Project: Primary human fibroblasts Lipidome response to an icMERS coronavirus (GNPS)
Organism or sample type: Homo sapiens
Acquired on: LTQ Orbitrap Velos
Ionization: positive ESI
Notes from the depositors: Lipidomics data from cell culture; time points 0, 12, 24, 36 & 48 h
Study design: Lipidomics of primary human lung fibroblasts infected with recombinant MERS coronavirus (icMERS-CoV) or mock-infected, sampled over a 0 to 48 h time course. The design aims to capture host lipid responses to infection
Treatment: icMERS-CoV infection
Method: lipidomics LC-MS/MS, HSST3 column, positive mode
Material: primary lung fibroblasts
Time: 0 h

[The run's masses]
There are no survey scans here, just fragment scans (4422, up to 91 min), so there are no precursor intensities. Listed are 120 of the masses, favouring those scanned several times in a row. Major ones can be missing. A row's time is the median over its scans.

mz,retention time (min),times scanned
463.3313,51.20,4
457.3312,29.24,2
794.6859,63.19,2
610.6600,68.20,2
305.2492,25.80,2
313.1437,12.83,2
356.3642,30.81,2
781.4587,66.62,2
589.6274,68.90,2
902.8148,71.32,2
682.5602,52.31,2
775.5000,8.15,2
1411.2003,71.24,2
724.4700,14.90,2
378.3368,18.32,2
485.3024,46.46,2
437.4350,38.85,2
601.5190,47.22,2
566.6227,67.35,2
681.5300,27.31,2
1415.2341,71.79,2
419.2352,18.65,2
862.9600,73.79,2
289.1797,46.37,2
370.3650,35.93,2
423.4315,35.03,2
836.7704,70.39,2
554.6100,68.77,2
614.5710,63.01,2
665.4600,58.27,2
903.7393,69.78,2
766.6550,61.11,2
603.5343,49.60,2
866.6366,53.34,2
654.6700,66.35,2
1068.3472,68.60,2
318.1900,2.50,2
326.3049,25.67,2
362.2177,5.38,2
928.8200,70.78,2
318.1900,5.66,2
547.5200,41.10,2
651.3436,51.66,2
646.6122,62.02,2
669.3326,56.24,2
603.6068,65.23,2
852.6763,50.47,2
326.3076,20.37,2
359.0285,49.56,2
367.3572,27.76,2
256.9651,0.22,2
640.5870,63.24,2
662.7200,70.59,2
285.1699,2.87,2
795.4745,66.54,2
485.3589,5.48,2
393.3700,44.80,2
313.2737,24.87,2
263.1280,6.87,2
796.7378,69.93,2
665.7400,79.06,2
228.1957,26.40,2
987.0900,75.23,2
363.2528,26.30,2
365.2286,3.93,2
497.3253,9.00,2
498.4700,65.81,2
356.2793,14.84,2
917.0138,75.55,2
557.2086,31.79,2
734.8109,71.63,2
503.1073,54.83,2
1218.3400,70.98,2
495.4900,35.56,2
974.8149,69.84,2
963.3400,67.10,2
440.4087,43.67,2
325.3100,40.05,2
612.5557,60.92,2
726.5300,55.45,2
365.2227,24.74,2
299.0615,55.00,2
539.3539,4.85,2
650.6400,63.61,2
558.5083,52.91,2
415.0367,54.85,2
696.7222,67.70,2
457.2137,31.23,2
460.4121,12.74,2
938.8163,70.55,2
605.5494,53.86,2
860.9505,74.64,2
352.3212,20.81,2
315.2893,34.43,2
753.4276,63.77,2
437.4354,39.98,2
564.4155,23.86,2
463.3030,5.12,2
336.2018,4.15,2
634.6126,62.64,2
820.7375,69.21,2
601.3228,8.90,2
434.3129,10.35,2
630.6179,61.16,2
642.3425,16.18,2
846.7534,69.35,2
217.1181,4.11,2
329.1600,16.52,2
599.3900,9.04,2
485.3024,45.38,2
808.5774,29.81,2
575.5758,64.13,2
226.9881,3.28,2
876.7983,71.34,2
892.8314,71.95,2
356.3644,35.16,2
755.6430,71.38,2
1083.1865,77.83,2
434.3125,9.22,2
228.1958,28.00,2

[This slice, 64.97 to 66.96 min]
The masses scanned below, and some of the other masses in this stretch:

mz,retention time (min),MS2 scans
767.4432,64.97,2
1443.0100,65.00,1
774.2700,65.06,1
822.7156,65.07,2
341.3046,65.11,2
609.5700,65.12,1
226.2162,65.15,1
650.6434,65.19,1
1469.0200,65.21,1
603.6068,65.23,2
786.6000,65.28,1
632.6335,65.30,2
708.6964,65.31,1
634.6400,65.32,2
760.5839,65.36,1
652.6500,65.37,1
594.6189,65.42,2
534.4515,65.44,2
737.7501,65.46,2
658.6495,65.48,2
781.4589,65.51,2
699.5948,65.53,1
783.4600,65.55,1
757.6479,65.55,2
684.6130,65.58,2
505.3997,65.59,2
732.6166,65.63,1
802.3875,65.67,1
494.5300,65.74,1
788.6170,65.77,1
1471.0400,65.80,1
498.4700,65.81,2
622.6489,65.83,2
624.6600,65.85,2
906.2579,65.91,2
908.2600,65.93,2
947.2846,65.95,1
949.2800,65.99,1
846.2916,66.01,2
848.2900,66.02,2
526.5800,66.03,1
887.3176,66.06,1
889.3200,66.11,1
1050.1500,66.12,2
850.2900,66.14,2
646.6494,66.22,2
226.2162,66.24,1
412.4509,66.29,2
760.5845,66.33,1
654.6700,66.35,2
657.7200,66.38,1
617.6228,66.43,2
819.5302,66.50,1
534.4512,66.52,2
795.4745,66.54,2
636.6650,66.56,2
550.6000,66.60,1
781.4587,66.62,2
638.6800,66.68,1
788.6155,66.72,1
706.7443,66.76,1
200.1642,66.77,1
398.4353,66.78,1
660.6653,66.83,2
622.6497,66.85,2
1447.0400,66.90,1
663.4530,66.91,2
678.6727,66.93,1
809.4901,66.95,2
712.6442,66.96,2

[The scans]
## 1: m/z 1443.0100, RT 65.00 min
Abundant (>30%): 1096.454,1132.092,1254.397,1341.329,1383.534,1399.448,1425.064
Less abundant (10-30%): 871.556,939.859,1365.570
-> Best ion formula, uncertain: C79H146NO17P2+. This scan alone may not settle the call. Much of the strong signal is not assigned to this ion.

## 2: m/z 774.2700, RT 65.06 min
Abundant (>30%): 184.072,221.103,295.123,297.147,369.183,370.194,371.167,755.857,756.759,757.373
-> Likely siloxane background ion. This scan alone may not settle the call.

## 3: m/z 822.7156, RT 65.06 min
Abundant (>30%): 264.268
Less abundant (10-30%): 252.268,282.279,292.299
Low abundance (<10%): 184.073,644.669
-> Tentatively the lipid HexCer 44:1;O2 (C50H97NO8, [M+H-H2O]+).
Peak formulas, by exact mass: 252.268 = C17H34N+; 264.268 = C18H34N+; 282.279 = C18H36NO+; 292.299 = C20H38N+; 644.669 = C44H86NO+

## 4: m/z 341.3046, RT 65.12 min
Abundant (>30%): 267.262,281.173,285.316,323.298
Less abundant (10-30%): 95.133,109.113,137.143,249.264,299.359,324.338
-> Composition C21H41O3+; not identified further.

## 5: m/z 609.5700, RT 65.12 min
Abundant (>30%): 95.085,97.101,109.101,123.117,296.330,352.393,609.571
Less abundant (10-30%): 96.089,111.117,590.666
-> Fragments with one fitting formula: 123.117 C9H15+, 111.117 C8H15+, 109.101 C8H13+, 97.101 C7H13+, 95.085 C7H11+.

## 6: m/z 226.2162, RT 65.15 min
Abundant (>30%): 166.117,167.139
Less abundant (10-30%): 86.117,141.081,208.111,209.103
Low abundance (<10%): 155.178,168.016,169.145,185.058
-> Best ion formula, uncertain: C14H28NO+. This scan alone may not settle the call. Much of the strong signal is not assigned to this ion.

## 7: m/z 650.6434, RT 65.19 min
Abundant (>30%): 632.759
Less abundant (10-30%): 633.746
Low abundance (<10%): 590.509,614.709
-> Best ion formula, uncertain: C42H84NO3+. Much of the strong signal is not assigned to this ion.

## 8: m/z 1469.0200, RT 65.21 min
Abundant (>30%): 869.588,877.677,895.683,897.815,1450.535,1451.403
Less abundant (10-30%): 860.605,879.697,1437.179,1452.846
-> Best ion formula, uncertain: C81H148NO17P2+. Much of the strong signal is not assigned to this ion.

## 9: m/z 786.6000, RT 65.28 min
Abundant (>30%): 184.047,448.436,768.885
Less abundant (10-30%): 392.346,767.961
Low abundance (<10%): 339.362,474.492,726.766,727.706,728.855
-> Best ion formula, uncertain: C44H85NO8P+. Much of the strong signal is not assigned to this ion.

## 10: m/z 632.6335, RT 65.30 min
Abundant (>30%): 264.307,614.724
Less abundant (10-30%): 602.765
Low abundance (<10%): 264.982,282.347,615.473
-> Likely inorganic or metal-containing ion.

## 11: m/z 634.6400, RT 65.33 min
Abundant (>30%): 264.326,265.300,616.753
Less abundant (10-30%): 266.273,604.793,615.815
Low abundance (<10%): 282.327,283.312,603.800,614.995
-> Likely inorganic or metal-containing ion. This scan alone may not settle the call.

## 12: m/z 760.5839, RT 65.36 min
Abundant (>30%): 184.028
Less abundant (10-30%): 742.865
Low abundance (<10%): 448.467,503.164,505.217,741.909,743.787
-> Composition C42H83NO8P+; not identified further. Class: Glycerophospholipids. This scan alone may not settle the call.
Peak formulas, by exact mass: 184.028 = C8H9O3P+•

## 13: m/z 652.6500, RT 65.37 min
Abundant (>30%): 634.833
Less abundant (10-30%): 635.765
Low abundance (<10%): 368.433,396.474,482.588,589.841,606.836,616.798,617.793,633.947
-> Likely inorganic or metal-containing ion. This scan alone may not settle the call.

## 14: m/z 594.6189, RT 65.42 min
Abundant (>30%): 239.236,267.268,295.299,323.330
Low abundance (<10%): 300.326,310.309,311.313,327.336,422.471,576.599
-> Formula candidates: C39H80NO2+, score 0.56. If C39H80NO2+: assigned product ions: 323.330 C22H43O+, 310.309 C20H40NO+, 295.299 C20H39O+, 267.268 C18H35O+, 239.236 C16H31O+.

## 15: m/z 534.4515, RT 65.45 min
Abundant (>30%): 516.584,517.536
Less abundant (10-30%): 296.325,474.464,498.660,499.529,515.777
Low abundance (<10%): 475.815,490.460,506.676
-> Best ion formula, uncertain: C33H60NO4+.

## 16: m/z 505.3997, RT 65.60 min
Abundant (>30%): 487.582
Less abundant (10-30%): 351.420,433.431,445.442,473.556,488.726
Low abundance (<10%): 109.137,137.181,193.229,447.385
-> Best ion formula, uncertain: C30H53N2O4+. This scan alone may not settle the call.

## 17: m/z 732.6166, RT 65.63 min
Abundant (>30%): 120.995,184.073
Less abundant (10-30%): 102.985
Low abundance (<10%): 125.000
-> Formula candidates: C42H86NO6S+, score 0.08.

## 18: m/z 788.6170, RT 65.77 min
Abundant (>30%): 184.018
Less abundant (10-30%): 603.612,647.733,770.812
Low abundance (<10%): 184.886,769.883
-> Best ion formula, uncertain: C44H87NO8P+. This scan alone may not settle the call. Much of the strong signal is not assigned to this ion.

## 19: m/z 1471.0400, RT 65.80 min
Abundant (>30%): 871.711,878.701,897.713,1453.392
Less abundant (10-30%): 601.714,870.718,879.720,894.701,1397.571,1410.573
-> Best ion formula, uncertain: C81H150NO17P2+. This scan alone may not settle the call. Much of the strong signal is not assigned to this ion.

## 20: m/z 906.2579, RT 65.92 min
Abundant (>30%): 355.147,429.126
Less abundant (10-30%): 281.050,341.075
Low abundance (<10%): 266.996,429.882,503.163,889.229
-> Likely siloxane background ion. This scan alone may not settle the call.

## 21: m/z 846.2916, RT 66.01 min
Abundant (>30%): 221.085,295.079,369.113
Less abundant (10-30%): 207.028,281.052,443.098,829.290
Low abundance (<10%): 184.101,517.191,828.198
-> Likely siloxane background ion. This scan alone may not settle the call.

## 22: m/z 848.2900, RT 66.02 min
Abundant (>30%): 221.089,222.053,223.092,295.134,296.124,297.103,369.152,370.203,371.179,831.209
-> Likely siloxane background ion. This scan alone may not settle the call.

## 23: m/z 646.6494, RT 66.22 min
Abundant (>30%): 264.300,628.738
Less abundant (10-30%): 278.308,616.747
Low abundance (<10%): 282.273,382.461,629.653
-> Composition C43H84NO2+; not identified further. This scan alone may not settle the call. Much of the strong signal is not assigned to this ion.

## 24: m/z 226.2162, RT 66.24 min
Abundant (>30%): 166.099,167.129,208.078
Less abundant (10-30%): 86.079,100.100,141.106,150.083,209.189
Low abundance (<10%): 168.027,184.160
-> Best ion formula, uncertain: C14H28NO+. Much of the strong signal is not assigned to this ion.

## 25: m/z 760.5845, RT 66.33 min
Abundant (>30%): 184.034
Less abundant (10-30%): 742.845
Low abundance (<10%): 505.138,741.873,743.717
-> Composition C42H83NO8P+; not identified further. This scan alone may not settle the call.

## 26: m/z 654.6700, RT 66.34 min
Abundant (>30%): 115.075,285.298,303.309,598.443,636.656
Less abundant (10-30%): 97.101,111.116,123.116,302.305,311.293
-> Best ion formula, uncertain: C42H88NO3+.
Peak formulas, by exact mass: 97.101 = C7H13+; 111.116 = C8H15+; 115.075 = C6H11O2+; 123.116 = C9H15+; 302.305 = C18H40NO2+; 311.293 = C20H39O2+

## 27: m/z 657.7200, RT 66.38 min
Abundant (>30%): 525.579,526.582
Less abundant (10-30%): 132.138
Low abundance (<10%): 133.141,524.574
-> Likely inorganic or metal-containing ion.

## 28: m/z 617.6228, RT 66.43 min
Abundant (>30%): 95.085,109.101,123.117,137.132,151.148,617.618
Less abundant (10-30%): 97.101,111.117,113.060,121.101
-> Formula candidates: C42H81O2+, score 0.75. If C42H81O2+: fragment formulas: 151.148 C11H19+, 137.132 C10H17+, 123.117 C9H15+, 121.101 C9H13+, 113.060 C6H9O2+, 111.117 C8H15+, 109.101 C8H13+, 97.101 C7H13+, 95.085 C7H11+.

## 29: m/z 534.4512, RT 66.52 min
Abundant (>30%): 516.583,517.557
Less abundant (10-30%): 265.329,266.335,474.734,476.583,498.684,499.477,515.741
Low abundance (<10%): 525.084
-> Best ion formula, uncertain: C33H60NO4+. This scan alone may not settle the call.

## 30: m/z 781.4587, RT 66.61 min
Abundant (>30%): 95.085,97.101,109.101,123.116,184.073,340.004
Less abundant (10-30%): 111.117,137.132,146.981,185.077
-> Fragments with one fitting formula: 137.132 C10H17+, 123.116 C9H15+, 111.117 C8H15+, 109.101 C8H13+, 97.101 C7H13+, 95.085 C7H11+.

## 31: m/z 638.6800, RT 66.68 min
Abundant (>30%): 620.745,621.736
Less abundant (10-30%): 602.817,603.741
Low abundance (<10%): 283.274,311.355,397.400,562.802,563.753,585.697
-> Best ion formula, uncertain: C42H88NO2+. Much of the strong signal is not assigned to this ion.

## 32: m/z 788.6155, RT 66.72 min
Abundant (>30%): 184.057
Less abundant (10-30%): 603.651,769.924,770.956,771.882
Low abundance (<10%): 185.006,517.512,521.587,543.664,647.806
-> Best ion formula, uncertain: C44H87NO8P+.

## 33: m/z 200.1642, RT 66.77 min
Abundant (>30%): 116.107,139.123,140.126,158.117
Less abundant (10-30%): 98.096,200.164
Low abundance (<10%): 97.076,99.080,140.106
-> Likely formula C11H21NO2 ([M+H]+, ion C11H22NO2+).
Peak formulas, by exact mass: 98.096 = C6H12N+; 116.107 = C6H14NO+; 140.106 = C8H14NO+; 158.117 = C8H16NO2+; 200.164 = C11H22NO2+ (precursor)

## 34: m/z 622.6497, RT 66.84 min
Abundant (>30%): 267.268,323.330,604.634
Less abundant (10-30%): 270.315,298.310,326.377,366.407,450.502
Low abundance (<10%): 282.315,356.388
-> Likely formula C41H83NO2 ([M+H]+, ion C41H84NO2+).
Peak formulas, by exact mass: 267.268 = C18H35O+; 270.315 = C18H40N+; 282.315 = C19H40N+; 298.310 = C19H40NO+; 323.330 = C22H43O+; 326.377 = C22H48N+; 356.388 = C23H50NO+; 366.407 = C25H52N+; 450.502 = C31H64N+; 604.634 = C41H82NO+

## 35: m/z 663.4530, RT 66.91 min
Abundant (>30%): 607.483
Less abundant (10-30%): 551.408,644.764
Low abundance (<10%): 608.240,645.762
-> Composition C42H64O4P+; not identified further. This scan alone may not settle the call. Much of the strong signal is not assigned to this ion.

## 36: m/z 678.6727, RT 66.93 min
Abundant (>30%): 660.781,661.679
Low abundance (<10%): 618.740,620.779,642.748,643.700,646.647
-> Likely inorganic or metal-containing ion.

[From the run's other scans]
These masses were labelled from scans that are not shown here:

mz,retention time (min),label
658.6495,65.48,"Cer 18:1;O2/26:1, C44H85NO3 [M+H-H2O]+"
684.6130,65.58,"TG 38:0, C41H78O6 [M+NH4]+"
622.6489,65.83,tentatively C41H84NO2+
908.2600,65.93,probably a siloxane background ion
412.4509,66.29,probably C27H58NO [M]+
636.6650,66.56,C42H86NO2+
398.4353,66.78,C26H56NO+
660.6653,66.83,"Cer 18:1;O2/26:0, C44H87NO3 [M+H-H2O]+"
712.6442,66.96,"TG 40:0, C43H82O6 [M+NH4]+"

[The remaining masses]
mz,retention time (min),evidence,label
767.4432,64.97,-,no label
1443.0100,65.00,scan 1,tentatively C79H146NO17P2+ (the spectrum may be mixed)
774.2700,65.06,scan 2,probably a siloxane background ion
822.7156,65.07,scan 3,"tentatively HexCer 44:1;O2, C50H97NO8 [M+H-H2O]+"
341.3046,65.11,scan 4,probably C21H41O3+
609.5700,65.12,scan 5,no label
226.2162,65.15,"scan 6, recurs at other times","tentatively C14H28NO+ (the spectrum may be mixed) (perhaps background, or a peak's tail)"
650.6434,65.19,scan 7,tentatively C42H84NO3+ (the spectrum may be mixed)
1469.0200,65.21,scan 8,tentatively C81H148NO17P2+ (the spectrum may be mixed)
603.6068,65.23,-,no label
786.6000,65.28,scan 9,tentatively C44H85NO8P+ (the spectrum may be mixed)
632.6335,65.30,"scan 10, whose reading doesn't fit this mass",no label
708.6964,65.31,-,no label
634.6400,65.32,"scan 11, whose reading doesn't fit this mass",no label
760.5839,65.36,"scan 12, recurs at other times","probably C42H83NO8P+ (perhaps background, or a peak's tail)"
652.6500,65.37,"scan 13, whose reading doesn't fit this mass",no label
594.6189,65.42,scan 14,no label
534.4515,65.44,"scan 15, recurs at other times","tentatively C33H60NO4+ (perhaps background, or a peak's tail)"
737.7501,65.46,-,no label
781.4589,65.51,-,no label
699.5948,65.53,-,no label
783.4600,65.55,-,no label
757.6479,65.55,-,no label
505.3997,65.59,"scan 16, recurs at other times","tentatively C30H53N2O4+ (perhaps background, or a peak's tail)"
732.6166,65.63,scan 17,no label
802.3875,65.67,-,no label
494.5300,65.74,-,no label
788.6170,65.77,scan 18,tentatively C44H87NO8P+ (the spectrum may be mixed)
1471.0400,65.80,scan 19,tentatively C81H150NO17P2+ (the spectrum may be mixed)
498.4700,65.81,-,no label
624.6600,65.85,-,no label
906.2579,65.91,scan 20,probably a siloxane background ion
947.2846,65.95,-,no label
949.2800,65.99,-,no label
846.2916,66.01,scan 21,probably a siloxane background ion
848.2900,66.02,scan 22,probably a siloxane background ion
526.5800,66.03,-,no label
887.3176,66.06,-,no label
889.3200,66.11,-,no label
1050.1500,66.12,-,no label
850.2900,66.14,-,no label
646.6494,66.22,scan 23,probably C43H84NO2+ (the spectrum may be mixed)
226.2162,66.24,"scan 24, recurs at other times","tentatively C14H28NO+ (the spectrum may be mixed) (perhaps background, or a peak's tail)"
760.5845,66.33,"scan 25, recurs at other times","probably C42H83NO8P+ (perhaps background, or a peak's tail)"
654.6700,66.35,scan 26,tentatively C42H88NO3+
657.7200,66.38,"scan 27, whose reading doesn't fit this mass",no label
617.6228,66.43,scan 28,no label
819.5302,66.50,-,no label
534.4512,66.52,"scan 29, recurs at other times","tentatively C33H60NO4+ (perhaps background, or a peak's tail)"
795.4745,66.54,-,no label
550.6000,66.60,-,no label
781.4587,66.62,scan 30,no label
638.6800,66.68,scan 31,tentatively C42H88NO2+ (the spectrum may be mixed)
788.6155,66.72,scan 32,tentatively C44H87NO8P+
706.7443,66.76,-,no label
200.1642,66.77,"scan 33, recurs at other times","probably C11H21NO2 [M+H]+ (perhaps background, or a peak's tail)"
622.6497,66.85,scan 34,probably C41H83NO2 [M+H]+
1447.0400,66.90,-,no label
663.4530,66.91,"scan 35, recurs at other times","probably C42H64O4P+ (the spectrum may be mixed) (perhaps background, or a peak's tail)"
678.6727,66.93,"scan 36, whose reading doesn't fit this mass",no label
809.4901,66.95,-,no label